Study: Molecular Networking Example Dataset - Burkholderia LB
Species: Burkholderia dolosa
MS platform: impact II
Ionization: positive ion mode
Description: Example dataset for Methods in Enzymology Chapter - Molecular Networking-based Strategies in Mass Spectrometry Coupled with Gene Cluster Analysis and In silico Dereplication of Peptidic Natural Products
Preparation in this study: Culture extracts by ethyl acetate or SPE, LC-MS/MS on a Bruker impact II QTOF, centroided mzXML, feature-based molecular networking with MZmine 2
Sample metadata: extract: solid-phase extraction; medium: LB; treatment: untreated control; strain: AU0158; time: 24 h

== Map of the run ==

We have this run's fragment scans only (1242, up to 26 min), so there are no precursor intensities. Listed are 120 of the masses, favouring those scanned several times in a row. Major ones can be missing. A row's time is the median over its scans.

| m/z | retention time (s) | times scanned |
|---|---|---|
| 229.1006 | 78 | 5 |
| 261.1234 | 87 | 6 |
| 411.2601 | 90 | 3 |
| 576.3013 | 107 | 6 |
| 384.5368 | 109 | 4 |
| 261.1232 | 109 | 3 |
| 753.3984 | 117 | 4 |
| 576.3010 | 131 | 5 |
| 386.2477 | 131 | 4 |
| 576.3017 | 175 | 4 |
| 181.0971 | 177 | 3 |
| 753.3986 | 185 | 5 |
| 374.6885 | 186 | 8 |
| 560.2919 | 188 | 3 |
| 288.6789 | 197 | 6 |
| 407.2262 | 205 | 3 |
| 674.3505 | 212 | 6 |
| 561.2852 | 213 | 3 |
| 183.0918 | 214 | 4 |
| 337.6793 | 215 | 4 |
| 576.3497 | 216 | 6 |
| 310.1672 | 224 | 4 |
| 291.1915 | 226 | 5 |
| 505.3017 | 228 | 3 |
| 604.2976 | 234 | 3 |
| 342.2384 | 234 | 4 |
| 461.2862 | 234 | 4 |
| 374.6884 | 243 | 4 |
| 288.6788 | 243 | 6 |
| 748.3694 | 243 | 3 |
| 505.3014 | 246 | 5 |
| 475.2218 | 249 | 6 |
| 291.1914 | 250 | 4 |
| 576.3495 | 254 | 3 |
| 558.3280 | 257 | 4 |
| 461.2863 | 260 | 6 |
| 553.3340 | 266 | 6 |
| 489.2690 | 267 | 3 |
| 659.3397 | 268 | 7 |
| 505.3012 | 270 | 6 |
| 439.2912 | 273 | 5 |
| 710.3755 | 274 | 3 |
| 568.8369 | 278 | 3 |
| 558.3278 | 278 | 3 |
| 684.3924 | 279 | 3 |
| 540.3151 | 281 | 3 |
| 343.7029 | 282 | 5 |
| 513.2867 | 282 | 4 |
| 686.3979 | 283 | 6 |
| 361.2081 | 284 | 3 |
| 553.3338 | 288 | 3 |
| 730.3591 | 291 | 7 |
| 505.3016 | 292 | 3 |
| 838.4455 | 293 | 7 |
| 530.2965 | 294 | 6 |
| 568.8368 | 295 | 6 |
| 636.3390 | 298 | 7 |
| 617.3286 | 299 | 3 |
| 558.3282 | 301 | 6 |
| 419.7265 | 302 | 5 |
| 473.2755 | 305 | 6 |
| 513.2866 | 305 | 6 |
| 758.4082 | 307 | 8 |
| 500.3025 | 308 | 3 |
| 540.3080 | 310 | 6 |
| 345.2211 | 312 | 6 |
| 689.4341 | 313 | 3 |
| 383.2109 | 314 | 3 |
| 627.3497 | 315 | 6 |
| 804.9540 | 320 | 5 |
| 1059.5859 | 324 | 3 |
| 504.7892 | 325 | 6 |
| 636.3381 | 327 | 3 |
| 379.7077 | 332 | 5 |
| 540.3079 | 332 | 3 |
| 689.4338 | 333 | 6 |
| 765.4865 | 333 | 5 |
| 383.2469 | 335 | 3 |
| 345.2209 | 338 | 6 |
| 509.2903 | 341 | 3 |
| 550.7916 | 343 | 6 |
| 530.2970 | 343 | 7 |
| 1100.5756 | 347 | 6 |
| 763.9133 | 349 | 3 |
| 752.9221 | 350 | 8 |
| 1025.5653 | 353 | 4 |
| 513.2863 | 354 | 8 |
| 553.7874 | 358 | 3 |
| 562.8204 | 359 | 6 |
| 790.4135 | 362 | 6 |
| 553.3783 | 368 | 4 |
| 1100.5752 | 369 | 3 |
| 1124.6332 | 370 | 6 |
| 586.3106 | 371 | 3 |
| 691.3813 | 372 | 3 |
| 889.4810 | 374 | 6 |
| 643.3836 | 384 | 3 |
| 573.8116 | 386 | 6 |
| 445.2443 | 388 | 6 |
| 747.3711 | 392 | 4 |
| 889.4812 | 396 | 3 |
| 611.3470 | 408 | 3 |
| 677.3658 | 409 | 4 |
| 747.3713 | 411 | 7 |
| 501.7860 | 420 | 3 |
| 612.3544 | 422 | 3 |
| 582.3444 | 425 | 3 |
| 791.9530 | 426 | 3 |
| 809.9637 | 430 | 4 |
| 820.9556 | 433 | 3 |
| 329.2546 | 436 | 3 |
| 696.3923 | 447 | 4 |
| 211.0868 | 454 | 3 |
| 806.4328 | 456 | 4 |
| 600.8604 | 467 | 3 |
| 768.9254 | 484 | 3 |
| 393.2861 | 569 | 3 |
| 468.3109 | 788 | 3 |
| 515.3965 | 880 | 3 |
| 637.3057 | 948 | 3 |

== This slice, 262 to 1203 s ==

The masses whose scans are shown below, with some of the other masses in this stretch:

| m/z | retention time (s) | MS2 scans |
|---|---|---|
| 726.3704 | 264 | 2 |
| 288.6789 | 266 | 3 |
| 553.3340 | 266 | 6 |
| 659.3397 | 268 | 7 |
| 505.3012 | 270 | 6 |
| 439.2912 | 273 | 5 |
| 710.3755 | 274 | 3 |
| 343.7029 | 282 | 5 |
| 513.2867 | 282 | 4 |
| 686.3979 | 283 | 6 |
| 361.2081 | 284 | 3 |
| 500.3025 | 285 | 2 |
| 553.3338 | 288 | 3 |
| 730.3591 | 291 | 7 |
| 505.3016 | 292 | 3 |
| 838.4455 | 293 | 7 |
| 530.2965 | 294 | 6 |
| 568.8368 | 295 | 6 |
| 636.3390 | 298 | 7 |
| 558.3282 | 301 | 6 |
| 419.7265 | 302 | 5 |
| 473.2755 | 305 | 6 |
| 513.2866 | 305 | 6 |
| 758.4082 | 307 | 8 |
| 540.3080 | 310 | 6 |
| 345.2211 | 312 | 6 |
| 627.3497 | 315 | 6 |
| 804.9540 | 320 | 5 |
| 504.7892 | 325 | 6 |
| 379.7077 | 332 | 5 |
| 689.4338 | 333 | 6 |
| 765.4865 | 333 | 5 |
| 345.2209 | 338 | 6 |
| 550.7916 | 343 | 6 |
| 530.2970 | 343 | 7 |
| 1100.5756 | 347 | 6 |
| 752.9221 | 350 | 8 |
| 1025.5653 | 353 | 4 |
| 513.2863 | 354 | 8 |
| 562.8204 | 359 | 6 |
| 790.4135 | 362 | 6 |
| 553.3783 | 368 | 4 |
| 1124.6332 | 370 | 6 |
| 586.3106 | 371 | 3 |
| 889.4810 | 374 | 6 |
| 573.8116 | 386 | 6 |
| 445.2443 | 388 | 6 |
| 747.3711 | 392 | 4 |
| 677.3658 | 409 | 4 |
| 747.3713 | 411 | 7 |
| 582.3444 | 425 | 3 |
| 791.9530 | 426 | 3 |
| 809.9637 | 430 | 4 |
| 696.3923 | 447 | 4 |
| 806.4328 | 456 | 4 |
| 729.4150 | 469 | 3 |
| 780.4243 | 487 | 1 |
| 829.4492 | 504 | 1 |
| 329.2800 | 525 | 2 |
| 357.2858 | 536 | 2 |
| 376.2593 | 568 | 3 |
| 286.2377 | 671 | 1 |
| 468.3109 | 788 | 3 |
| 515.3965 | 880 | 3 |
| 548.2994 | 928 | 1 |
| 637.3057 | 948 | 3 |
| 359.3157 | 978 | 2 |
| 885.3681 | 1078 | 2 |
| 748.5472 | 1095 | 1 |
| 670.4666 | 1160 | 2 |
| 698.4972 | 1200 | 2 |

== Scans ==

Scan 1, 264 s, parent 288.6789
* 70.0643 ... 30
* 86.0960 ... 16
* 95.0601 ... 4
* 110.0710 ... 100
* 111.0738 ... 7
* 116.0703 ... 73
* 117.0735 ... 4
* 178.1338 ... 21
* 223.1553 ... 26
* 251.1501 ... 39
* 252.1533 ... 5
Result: Low-mass fragments fit 86.0960 C5H12N+. Possible markers: 86.0960 (leucine or isoleucine immonium).

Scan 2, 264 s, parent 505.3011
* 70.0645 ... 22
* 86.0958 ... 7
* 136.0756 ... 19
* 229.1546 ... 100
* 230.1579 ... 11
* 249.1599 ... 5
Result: Tentatively CCC(C)C(NC(=O)C1CCCN1C(=O)C(NC(=O)C(N)Cc1ccc(O)cc1)C(C)CC)C(=O)O or a related isomer (C26H40N4O6, [M+H]+). Estimated probability 0.53.
Peaks: 249.1599: C14H21N2O2+; 229.1546: C11H21N2O3+; 136.0756: C8H10NO+; 86.0958: C5H12N+; 70.0645: C4H8N+

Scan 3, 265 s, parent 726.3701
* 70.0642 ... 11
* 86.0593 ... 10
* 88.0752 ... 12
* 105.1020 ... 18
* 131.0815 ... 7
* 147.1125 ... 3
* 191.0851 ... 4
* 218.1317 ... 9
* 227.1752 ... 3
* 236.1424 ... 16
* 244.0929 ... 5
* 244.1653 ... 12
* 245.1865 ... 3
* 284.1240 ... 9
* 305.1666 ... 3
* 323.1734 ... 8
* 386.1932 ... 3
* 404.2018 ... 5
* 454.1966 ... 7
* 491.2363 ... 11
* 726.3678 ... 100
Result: Low-mass fragments fit 147.1125 C6H15N2O2+, 131.0815 C5H11N2O2+, 105.1020 C4H13N2O+, 88.0752 C4H10NO+.

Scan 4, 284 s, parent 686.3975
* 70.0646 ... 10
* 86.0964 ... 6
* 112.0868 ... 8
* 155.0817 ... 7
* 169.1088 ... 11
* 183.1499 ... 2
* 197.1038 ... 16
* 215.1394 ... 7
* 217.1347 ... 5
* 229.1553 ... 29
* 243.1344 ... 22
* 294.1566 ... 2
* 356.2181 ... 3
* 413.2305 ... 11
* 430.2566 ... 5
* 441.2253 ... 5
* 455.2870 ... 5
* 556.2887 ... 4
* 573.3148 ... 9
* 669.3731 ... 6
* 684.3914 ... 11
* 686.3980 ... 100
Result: Likely formula C33H51N9O7 ([M+H]+, ion C33H52N9O7+). Estimated probability 0.86.
Ranked candidates for C33H51N9O7 [M+H]+: CCC(C)C(NC(=O)C1CCCN1C(=O)C(Cc1ccccc1)NC(=O)C1CCCN1C(=O)CNC(=O)C(N)CCCNC(=N)N)C(=O)O, p=0.47; something else, p=0.53
Peaks: 669.3731: C33H49N8O7+; 573.3148: C27H41N8O6+; 556.2887: C27H38N7O6+; 441.2253: C22H29N6O4+; 430.2566: C21H32N7O3+; 356.2181: C17H30N3O5+; 294.1566: C13H20N5O3+; 229.1553: C11H21N2O3+; 215.1394: C10H19N2O3+; 197.1038: C8H13N4O2+; 183.1499: C10H19N2O+; 169.1088: C7H13N4O+; 155.0817: C7H11N2O2+; 112.0868: C5H10N3+; 86.0964: C5H12N+; 70.0646: C4H8N+

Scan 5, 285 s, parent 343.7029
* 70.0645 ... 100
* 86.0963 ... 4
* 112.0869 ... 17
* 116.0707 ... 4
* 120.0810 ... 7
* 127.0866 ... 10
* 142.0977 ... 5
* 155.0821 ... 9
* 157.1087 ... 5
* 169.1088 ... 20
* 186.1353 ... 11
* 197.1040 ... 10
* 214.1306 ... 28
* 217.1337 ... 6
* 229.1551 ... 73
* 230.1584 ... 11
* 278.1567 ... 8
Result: Low-mass fragments fit 142.0977 C6H12N3O+, 127.0866 C6H11N2O+, 120.0810 C8H10N+, 112.0869 C5H10N3+.

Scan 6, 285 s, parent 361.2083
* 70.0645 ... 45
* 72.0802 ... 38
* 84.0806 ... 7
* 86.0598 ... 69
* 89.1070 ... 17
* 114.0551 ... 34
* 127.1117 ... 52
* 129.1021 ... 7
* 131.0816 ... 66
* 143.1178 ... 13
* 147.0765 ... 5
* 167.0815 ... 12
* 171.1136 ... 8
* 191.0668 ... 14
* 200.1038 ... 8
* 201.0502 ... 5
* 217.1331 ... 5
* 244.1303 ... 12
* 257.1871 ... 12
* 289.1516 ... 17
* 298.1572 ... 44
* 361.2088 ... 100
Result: Best ion formula, uncertain: C15H29N4O6+. This spectrum alone may not be enough to confirm it. Estimated probability 0.71.
Ranked candidates for C15H28N4O6 [M+H]+: Lys-Val-Asp, CC(C)C(NC(=O)C(N)CCCCN)C(=O)NC(CC(=O)O)C(=O)O, p=0.11; something else, p=0.89
Peaks: 361.2088: C15H29N4O6+ (precursor); 217.1331: C13H17N2O+; 201.0502: C7H9N2O5+; 200.1038: C8H14N3O3+; 191.0668: C6H11N2O5+; 171.1136: C8H15N2O2+; 167.0815: C8H11N2O2+; 147.0765: C5H11N2O3+; 143.1178: C7H15N2O+; 131.0816: C5H11N2O2+; 129.1021: C6H13N2O+; 127.1117: C8H15O+; 114.0551: C5H8NO2+; 89.1070: C4H13N2+; 86.0598: C4H8NO+; 84.0806: C5H10N+; 72.0802: C4H10N+; 70.0645: C4H8N+

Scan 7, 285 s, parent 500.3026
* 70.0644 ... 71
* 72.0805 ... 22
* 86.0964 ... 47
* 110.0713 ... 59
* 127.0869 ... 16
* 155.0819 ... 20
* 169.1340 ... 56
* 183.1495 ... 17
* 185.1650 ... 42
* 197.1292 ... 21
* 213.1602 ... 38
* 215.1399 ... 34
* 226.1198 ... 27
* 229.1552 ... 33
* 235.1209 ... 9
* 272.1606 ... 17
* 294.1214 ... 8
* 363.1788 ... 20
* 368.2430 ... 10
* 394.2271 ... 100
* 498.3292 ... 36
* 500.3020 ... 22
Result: Low-mass fragments fit 155.0819 C7H11N2O2+, 127.0869 C6H11N2O+, 110.0713 C5H8N3+, 86.0964 C5H12N+, 72.0805 C4H10N+. Possible markers: 110.0713 (histidine immonium), 86.0964 (leucine or isoleucine immonium).

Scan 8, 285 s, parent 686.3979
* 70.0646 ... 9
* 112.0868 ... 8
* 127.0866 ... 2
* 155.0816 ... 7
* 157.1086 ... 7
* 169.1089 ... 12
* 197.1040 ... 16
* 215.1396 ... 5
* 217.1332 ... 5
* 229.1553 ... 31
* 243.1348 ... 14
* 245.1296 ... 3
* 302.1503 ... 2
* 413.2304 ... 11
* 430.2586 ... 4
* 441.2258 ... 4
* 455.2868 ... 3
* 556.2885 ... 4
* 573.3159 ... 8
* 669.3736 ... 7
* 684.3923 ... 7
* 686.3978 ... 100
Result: Tentatively CCC(C)C(NC(=O)C1CCCN1C(=O)C(Cc1ccccc1)NC(=O)C1CCCN1C(=O)CNC(=O)C(N)CCCNC(=N)N)C(=O)O or a related isomer (C33H51N9O7, [M+H]+). Estimated probability 0.69. Class: Polypeptides.
Peaks: 669.3736: C33H49N8O7+; 556.2885: C27H38N7O6+; 430.2586: C25H36NO5+; 413.2304: C21H29N6O3+; 302.1503: C16H20N3O3+; 229.1553: C11H21N2O3+; 217.1332: C13H17N2O+; 215.1396: C10H19N2O3+; 197.1040: C8H13N4O2+; 169.1089: C7H13N4O+; 157.1086: C6H13N4O+; 155.0816: C7H11N2O2+; 127.0866: C6H11N2O+; 112.0868: C5H10N3+; 70.0646: C4H8N+

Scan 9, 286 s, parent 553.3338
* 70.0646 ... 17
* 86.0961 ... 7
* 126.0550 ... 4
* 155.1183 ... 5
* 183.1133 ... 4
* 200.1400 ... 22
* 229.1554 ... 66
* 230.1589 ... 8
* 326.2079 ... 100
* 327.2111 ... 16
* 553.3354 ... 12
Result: Tentatively CCC(C)C(NC(=O)C(N)CC(N)=O)C(=O)N1CCCC1C(=O)N1CCCC1C(=O)NC(CC(C)C)C(=O)O or a related isomer (C26H44N6O7, [M+H]+). Estimated probability 0.53. Class: Polypeptides.
Peaks: 553.3354: C26H45N6O7+ (precursor); 326.2079: C16H28N3O4+; 229.1554: C11H21N2O3+; 200.1400: C9H18N3O2+; 183.1133: C9H15N2O2+; 155.1183: C8H15N2O+; 126.0550: C6H8NO2+; 86.0961: C5H12N+; 70.0646: C4H8N+

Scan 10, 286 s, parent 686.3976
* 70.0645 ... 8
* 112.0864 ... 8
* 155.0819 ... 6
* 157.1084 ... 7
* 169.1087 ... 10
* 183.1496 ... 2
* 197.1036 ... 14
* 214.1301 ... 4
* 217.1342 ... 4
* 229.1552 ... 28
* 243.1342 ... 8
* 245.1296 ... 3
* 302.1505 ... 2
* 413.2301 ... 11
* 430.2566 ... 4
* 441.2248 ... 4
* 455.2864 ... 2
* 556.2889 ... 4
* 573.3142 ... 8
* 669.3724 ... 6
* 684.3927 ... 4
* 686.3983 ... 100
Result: Tentatively CCC(C)C(NC(=O)C1CCCN1C(=O)C(Cc1ccccc1)NC(=O)C1CCCN1C(=O)CNC(=O)C(N)CCCNC(=N)N)C(=O)O or a related isomer (C33H51N9O7, [M+H]+). Estimated probability 0.69. Class: Polypeptides.
Peaks: 669.3724: C33H49N8O7+; 573.3142: C27H41N8O6+; 441.2248: C22H29N6O4+; 430.2566: C21H32N7O3+; 413.2301: C21H29N6O3+; 302.1505: C16H20N3O3+; 229.1552: C11H21N2O3+; 217.1342: C13H17N2O+; 214.1301: C8H16N5O2+; 197.1036: C8H13N4O2+; 183.1496: C10H19N2O+; 169.1087: C7H13N4O+; 157.1084: C6H13N4O+; 155.0819: C7H11N2O2+; 112.0864: C5H10N3+; 70.0645: C4H8N+

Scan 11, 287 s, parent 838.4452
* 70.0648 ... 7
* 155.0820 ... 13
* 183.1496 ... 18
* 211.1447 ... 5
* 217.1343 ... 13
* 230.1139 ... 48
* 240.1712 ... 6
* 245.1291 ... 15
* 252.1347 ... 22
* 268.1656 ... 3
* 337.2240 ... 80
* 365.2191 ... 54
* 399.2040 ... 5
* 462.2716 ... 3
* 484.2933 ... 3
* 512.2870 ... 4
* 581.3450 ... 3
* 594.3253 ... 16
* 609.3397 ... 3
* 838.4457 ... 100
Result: Likely formula C41H59N9O10 ([M+H]+, ion C41H60N9O10+). Estimated probability 0.89. Class: Peptidomimetics.
Ranked candidates for C41H59N9O10 [M+H]+: CCC(C)C(NC(=O)C1CCCN1C(=O)CNC(=O)C1CCCN1C(=O)C(Cc1ccccc1)NC(=O)C1CCCN1)C(=O)N1CCCC1C(=O)NC(CC(N)=O)C(=O)O, p=0.43; CC(C)CC(NC(=O)C1CCCN1C(=O)CNC(=O)C1CCCN1C(=O)C(Cc1ccccc1)NC(=O)C1CCCN1)C(=O)N1CCCC1C(=O)NC(CC(N)=O)C(=O)O (in silico), p=0.03; something else, p=0.54
Peaks: 838.4457: C41H60N9O10+ (precursor); 594.3253: C27H44N7O8+; 581.3450: C31H45N6O5+; 484.2933: C27H34N9+; 399.2040: C22H23N8+; 337.2240: C17H29N4O3+; 268.1656: C13H22N3O3+; 252.1347: C12H18N3O3+; 245.1291: C14H17N2O2+; 240.1712: C12H22N3O2+; 217.1343: C13H17N2O+; 211.1447: C11H19N2O2+; 183.1496: C10H19N2O+; 155.0820: C7H11N2O2+; 70.0648: C4H8N+

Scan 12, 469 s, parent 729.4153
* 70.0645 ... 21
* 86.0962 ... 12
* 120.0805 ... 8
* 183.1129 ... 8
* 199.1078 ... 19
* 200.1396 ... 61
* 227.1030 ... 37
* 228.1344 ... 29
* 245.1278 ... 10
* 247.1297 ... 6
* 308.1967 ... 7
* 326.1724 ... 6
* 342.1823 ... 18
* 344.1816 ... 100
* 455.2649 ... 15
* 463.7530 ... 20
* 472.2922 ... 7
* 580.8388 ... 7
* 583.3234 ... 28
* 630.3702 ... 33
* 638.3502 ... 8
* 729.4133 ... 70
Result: Low-mass fragments fit 120.0805 C8H10N+, 86.0962 C5H12N+.

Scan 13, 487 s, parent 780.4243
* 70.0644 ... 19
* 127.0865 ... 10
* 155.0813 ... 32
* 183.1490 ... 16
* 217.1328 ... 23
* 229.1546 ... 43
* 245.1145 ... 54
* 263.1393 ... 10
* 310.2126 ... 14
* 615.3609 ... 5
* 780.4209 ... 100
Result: Low-mass fragments fit 155.0813 C7H11N2O2+, 127.0865 C6H11N2O+.

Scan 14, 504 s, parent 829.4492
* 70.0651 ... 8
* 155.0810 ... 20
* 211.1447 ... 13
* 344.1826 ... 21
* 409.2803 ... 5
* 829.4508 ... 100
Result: Low-mass fragments fit 155.0810 C7H11N2O2+, 70.0651 C4H8N+. Possible markers: 70.0651 (proline immonium).

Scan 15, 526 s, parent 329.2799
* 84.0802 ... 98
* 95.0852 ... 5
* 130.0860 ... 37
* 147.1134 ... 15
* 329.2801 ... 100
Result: Tentatively Lauroyl Lysine, CCCCCCCCCCCC(=O)NCCCCC(N)C(=O)O or a related isomer (C18H36N2O3, [M+H]+). Estimated probability 0.64. Class: Carboxylic acids and derivatives.
Peaks: 329.2801: C18H37N2O3+ (precursor); 147.1134: C6H15N2O2+; 130.0860: C6H12NO2+; 95.0852: C7H11+; 84.0802: C5H10N+

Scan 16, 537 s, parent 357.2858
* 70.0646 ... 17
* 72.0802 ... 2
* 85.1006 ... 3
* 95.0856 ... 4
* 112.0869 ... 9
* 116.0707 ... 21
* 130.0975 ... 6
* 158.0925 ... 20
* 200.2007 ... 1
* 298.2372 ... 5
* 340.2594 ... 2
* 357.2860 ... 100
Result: Tentatively Arg-C12:0, CCCCCCCCCCCC(=O)NC(CCCNC(=N)N)C(=O)O or a related isomer (C18H36N4O3, [M+H]+). Estimated probability 0.66. Class: Carboxylic acids and derivatives.
Peaks: 357.2860: C18H37N4O3+ (precursor); 340.2594: C18H34N3O3+; 298.2372: C17H32NO3+; 200.2007: C12H26NO+; 158.0925: C6H12N3O2+; 130.0975: C5H12N3O+; 116.0707: C5H10NO2+; 112.0869: C5H10N3+; 95.0856: C7H11+; 85.1006: C6H13+; 72.0802: C4H10N+; 70.0646: C4H8N+

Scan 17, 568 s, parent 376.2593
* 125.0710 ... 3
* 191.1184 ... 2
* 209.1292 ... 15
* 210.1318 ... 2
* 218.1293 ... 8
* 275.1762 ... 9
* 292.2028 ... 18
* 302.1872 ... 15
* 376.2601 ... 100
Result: [M+H]+ of C21H33N3O3; best candidate, uncertain: CC(C)(C)C(=O)Nc1cc(NC(=O)C(C)(C)C)cc(NC(=O)C(C)(C)C)c1. Estimated probability 0.69. Class: Benzene and substituted derivatives.
Ranked candidates for C21H33N3O3 [M+H]+: CC(C)(C)C(=O)Nc1cc(NC(=O)C(C)(C)C)cc(NC(=O)C(C)(C)C)c1, p=0.69; something else, p=0.31
Peaks: 376.2601: C21H34N3O3+ (precursor); 275.1762: C16H23N2O2+; 218.1293: C12H16N3O+; 209.1292: C11H17N2O2+; 191.1184: C11H15N2O+; 125.0710: C6H9N2O+

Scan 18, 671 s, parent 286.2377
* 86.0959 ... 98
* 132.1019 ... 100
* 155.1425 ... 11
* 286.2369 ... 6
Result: Tentatively 2-(decanoylamino)hexanoic acid, CCCCCCCCCC(=O)NC(CCCC)C(=O)O or a related isomer (C16H31NO3, [M+H]+). Estimated probability 0.51. Class: Carboxylic acids and derivatives.
Peaks: 286.2369: C16H32NO3+ (precursor); 155.1425: C10H19O+; 132.1019: C6H14NO2+; 86.0959: C5H12N+

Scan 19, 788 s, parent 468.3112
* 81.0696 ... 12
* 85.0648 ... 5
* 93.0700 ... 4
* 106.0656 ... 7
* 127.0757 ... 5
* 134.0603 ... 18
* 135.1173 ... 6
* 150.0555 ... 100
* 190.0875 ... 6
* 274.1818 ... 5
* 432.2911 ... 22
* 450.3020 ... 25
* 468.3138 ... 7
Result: Likely formula C29H41NO4 ([M+H]+, ion C29H42NO4+). Estimated probability 0.90. Class: Prenol lipids.
Ranked candidates for C29H41NO4 [M+H]+: Xanthomonic acid, CC(=CCCC(C)=CCc1cc(C(=O)O)ccc1N)CCC=C(C)CCC=C(C)CCC(=O)O, p=0.48; something else, p=0.52
Peaks: 468.3138: C29H42NO4+ (precursor); 150.0555: C8H8NO2+; 135.1173: C10H15+; 134.0603: C8H8NO+; 127.0757: C7H11O2+; 106.0656: C7H8N+; 93.0700: C7H9+; 85.0648: C5H9O+; 81.0696: C6H9+

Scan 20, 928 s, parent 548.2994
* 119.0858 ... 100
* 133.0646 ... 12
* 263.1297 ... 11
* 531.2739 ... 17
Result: Low-mass fragments fit 119.0858 C9H11+. Ranked ion formulas (unconfirmed): C33H42NO6+ 0.26.

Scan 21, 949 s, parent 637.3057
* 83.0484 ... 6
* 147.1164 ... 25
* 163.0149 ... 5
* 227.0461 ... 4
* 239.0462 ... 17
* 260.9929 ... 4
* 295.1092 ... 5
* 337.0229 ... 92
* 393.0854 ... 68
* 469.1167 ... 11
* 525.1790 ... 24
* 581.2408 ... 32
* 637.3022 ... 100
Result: [M+H]+ of C33H50O8P2; best candidate, uncertain: CC(C)(C)c1ccc(OP2(=O)OCC3(CO2)COP(=O)(Oc2ccc(C(C)(C)C)cc2C(C)(C)C)OC3)c(C(C)(C)C)c1. Estimated probability 0.63.
Ranked candidates for C33H50O8P2 [M+H]+: CC(C)(C)c1ccc(OP2(=O)OCC3(CO2)COP(=O)(Oc2ccc(C(C)(C)C)cc2C(C)(C)C)OC3)c(C(C)(C)C)c1, p=0.63; something else, p=0.37
Peaks: 637.3022: C33H51O8P2+ (precursor); 525.1790: C25H35O8P2+; 469.1167: C21H27O8P2+; 393.0854: C15H23O8P2+; 337.0229: C11H15O8P2+; 295.1092: C15H20O4P+; 260.9929: C5H11O8P2+; 239.0462: C11H12O4P+; 227.0461: C10H12O4P+; 163.0149: C5H8O4P+; 147.1164: C11H15+; 83.0484: C5H7O+

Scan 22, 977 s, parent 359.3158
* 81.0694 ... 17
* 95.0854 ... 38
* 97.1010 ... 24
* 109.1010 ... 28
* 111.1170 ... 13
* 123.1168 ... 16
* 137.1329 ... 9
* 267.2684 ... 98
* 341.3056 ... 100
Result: Likely the lipid MG 18:0 (C21H42O4, [M+H]+). Estimated probability 0.76.
Peaks: 341.3056: C21H41O3+; 267.2684: C18H35O+; 137.1329: C10H17+; 123.1168: C9H15+; 111.1170: C8H15+; 109.1010: C8H13+; 97.1010: C7H13+; 95.0854: C7H11+; 81.0694: C6H9+

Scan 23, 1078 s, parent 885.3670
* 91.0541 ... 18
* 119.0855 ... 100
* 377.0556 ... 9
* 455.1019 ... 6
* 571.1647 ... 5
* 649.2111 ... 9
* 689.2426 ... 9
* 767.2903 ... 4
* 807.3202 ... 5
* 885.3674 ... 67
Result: Low-mass fragments fit 119.0855 C9H11+, 91.0541 C7H7+. Possible markers: 91.0541 (benzyl or tropylium).

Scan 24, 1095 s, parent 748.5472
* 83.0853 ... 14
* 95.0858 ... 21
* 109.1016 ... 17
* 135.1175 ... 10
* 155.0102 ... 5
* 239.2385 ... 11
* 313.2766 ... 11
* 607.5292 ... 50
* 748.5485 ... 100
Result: Best ion formula, uncertain: C40H79NO9P+. Estimated probability 0.52.
Peaks: 748.5485: C40H79NO9P+ (precursor); 607.5292: C38H71O5+; 313.2766: C22H35N+•; 155.0102: C3H8O5P+; 135.1175: C10H15+; 109.1016: C8H13+; 95.0858: C7H11+; 83.0853: C6H11+

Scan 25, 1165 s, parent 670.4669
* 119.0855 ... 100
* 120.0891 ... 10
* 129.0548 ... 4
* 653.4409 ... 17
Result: Best ion formula, uncertain: C40H64NO7+. Estimated probability 0.77.
Peaks: 653.4409: C40H61O7+; 129.0548: C6H9O3+; 119.0855: C9H11+

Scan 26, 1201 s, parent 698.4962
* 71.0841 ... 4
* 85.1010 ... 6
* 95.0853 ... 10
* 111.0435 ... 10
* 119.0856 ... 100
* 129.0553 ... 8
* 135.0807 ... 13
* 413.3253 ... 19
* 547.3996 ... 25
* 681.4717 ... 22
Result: Best ion formula, uncertain: C42H68NO7+. Estimated probability 0.64.
Ranked candidates for C42H64O7 [M+NH4]+: CCCCCCCCCCCCCCCCCC(=O)OCC(O)C1OC(c2ccc(C)c(C)c2)OC2COC(c3ccc(C)c(C)c3)OC21, p=0.33; something else, p=0.67
Peaks: 681.4717: C42H65O7+; 547.3996: C33H55O6+; 413.3253: C24H45O5+; 135.0807: C9H11O+; 129.0553: C6H9O3+; 119.0856: C9H11+; 111.0435: C6H7O2+; 95.0853: C7H11+; 85.1010: C6H13+

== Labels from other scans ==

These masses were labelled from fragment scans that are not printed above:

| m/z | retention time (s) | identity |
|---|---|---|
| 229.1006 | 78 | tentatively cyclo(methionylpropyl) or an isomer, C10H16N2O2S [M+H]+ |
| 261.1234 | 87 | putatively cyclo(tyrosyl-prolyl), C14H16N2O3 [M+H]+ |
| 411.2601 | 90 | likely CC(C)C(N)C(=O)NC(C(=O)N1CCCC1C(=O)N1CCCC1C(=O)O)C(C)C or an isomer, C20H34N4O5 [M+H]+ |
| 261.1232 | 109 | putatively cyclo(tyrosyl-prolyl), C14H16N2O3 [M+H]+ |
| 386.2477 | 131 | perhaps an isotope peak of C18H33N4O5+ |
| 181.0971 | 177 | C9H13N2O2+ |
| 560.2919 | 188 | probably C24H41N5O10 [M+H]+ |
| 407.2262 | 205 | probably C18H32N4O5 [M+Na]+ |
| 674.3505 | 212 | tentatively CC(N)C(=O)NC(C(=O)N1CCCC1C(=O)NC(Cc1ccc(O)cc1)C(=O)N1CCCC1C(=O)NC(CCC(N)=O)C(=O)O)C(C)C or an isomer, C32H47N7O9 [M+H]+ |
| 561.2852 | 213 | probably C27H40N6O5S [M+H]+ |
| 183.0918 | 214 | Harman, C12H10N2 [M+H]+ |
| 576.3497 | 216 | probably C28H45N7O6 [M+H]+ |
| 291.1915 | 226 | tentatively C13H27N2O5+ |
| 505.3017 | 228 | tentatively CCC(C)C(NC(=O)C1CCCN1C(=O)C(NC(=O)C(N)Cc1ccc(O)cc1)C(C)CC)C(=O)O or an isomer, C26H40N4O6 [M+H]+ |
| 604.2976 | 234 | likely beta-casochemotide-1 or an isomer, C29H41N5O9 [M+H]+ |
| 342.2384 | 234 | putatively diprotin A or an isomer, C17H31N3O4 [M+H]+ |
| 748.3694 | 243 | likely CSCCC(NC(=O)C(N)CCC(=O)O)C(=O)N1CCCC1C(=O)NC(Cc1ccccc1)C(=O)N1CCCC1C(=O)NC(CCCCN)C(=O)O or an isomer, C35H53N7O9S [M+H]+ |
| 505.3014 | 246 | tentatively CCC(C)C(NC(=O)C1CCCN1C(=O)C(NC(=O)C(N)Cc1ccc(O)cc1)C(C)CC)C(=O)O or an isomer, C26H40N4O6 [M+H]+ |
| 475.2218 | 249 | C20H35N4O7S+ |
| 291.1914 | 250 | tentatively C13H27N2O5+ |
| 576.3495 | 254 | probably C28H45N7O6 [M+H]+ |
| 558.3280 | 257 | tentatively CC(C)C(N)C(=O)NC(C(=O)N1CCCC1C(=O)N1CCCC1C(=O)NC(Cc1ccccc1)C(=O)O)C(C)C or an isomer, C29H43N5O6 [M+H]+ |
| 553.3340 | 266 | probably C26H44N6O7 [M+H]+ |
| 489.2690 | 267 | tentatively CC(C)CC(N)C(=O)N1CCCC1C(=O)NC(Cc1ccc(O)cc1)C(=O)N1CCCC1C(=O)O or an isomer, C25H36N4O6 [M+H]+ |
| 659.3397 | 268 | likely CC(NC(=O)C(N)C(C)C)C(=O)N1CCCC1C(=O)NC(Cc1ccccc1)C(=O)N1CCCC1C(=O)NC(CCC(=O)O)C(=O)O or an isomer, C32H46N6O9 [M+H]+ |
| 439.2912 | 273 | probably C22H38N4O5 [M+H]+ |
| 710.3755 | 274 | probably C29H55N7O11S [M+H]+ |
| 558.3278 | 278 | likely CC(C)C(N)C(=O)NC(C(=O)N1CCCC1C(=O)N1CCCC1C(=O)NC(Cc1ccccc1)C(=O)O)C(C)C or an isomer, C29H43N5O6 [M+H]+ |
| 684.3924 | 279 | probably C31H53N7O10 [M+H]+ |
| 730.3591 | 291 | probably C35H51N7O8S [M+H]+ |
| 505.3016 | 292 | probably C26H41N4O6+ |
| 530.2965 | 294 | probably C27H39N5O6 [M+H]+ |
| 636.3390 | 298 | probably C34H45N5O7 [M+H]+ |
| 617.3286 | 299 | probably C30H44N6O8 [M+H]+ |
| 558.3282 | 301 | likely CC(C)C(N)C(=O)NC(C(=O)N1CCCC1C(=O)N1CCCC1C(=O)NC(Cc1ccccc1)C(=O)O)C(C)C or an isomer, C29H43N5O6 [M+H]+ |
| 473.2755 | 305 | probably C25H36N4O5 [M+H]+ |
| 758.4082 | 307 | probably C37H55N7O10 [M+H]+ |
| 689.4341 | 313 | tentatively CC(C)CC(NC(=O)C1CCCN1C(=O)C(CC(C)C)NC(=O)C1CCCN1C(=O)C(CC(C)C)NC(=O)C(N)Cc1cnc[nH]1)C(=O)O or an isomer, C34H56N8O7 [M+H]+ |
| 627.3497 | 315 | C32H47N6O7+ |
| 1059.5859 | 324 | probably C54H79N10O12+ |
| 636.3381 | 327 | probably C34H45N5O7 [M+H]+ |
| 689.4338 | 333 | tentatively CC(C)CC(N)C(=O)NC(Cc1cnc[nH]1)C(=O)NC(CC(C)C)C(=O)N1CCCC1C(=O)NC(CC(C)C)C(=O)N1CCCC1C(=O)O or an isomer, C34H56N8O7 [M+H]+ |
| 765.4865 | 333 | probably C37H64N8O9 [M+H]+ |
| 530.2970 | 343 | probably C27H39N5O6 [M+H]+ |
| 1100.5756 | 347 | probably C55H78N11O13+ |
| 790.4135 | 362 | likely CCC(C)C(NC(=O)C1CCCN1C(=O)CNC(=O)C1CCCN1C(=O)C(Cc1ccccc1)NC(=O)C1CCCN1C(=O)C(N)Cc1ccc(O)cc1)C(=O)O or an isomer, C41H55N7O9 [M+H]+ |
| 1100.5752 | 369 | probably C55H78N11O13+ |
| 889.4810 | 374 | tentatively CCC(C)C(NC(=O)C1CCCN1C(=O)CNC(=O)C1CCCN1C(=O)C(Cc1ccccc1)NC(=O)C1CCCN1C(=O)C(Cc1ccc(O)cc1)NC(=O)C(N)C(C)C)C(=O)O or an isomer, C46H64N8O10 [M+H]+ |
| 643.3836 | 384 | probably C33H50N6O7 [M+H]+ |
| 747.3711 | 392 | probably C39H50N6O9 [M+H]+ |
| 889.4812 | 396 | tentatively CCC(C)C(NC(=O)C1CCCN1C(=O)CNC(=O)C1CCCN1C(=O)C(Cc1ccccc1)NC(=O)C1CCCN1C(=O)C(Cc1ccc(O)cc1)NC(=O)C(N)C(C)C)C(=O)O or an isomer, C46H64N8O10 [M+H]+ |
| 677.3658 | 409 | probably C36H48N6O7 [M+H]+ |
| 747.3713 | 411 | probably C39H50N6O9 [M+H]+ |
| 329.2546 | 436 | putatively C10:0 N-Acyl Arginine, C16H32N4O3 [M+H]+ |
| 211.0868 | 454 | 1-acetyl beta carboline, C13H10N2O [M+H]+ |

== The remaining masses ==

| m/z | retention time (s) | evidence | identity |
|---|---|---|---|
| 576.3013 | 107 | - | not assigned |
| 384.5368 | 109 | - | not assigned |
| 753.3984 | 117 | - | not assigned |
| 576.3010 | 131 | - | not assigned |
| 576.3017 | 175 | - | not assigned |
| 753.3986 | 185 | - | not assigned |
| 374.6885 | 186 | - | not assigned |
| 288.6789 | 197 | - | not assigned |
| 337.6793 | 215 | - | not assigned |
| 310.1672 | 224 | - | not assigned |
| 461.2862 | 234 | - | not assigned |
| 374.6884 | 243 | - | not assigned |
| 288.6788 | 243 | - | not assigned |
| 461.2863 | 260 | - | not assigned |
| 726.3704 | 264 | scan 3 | not assigned |
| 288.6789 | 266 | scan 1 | not assigned |
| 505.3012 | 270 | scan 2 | tentatively CCC(C)C(NC(=O)C1CCCN1C(=O)C(NC(=O)C(N)Cc1ccc(O)cc1)C(C)CC)C(=O)O or an isomer, C26H40N4O6 [M+H]+ |
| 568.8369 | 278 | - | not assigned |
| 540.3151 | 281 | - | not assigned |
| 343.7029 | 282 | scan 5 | not assigned |
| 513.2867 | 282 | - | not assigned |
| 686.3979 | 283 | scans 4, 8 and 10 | tentatively CCC(C)C(NC(=O)C1CCCN1C(=O)C(Cc1ccccc1)NC(=O)C1CCCN1C(=O)CNC(=O)C(N)CCCNC(=N)N)C(=O)O or an isomer, C33H51N9O7 [M+H]+ |
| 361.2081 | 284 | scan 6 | tentatively C15H29N4O6+ |
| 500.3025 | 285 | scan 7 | not assigned |
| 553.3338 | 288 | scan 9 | tentatively CCC(C)C(NC(=O)C(N)CC(N)=O)C(=O)N1CCCC1C(=O)N1CCCC1C(=O)NC(CC(C)C)C(=O)O or an isomer, C26H44N6O7 [M+H]+ |
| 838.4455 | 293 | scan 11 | probably C41H59N9O10 [M+H]+ |
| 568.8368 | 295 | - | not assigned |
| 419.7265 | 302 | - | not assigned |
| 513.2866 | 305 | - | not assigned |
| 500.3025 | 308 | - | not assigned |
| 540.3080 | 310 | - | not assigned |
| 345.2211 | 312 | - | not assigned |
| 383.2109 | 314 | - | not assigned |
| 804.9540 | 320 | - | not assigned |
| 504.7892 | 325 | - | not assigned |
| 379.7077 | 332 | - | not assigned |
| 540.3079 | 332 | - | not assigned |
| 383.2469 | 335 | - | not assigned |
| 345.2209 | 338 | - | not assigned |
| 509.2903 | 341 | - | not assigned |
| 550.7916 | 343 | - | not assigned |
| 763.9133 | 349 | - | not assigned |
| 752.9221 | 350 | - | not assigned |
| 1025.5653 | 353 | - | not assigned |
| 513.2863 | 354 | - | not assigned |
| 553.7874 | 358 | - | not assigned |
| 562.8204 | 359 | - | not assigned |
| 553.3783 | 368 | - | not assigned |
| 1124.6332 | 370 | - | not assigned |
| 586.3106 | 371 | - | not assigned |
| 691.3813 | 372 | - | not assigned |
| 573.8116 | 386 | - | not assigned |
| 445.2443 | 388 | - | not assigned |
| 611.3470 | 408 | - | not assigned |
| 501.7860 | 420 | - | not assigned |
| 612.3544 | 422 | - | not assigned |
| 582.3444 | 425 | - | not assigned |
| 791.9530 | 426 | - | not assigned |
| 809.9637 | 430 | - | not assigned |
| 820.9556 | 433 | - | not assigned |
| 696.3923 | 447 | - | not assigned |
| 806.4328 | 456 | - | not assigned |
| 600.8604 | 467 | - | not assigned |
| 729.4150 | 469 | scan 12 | not assigned |
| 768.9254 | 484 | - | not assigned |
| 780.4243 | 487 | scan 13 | not assigned |
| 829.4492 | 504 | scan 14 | not assigned |
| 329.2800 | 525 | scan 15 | tentatively Lauroyl Lysine or an isomer, C18H36N2O3 [M+H]+ |
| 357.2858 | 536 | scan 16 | tentatively Arg-C12:0 or an isomer, C18H36N4O3 [M+H]+ |
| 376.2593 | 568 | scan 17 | tentatively CC(C)(C)C(=O)Nc1cc(NC(=O)C(C)(C)C)cc(NC(=O)C(C)(C)C)c1, C21H33N3O3 [M+H]+, usually a lab contaminant |
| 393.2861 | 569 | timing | probably [M+NH4]+ of the molecule that gives 376.2593 (C21H33N3O3), usually a lab contaminant |
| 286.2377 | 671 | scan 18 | tentatively 2-(decanoylamino)hexanoic acid or an isomer, C16H31NO3 [M+H]+ |
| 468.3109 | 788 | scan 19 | probably C29H41NO4 [M+H]+ |
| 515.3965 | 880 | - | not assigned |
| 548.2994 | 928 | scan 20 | not assigned |
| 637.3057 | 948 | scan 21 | tentatively CC(C)(C)c1ccc(OP2(=O)OCC3(CO2)COP(=O)(Oc2ccc(C(C)(C)C)cc2C(C)(C)C)OC3)c(C(C)(C)C)c1, C33H50O8P2 [M+H]+, usually a lab contaminant |
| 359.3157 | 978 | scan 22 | likely MG 18:0, C21H42O4 [M+H]+ |
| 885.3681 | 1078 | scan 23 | not assigned |
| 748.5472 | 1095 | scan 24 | tentatively C40H79NO9P+ |
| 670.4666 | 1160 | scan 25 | tentatively C40H64NO7+ |
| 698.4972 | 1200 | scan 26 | tentatively C42H68NO7+ |

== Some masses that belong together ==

- At 568 s, 2 masses probably come from one molecule, tentatively CC(C)(C)C(=O)Nc1cc(NC(=O)C(C)(C)C)cc(NC(=O)C(C)(C)C)c1 (C21H33N3O3), usually a lab contaminant: 376.2593 [M+H]+ and 393.2861 [M+NH4]+.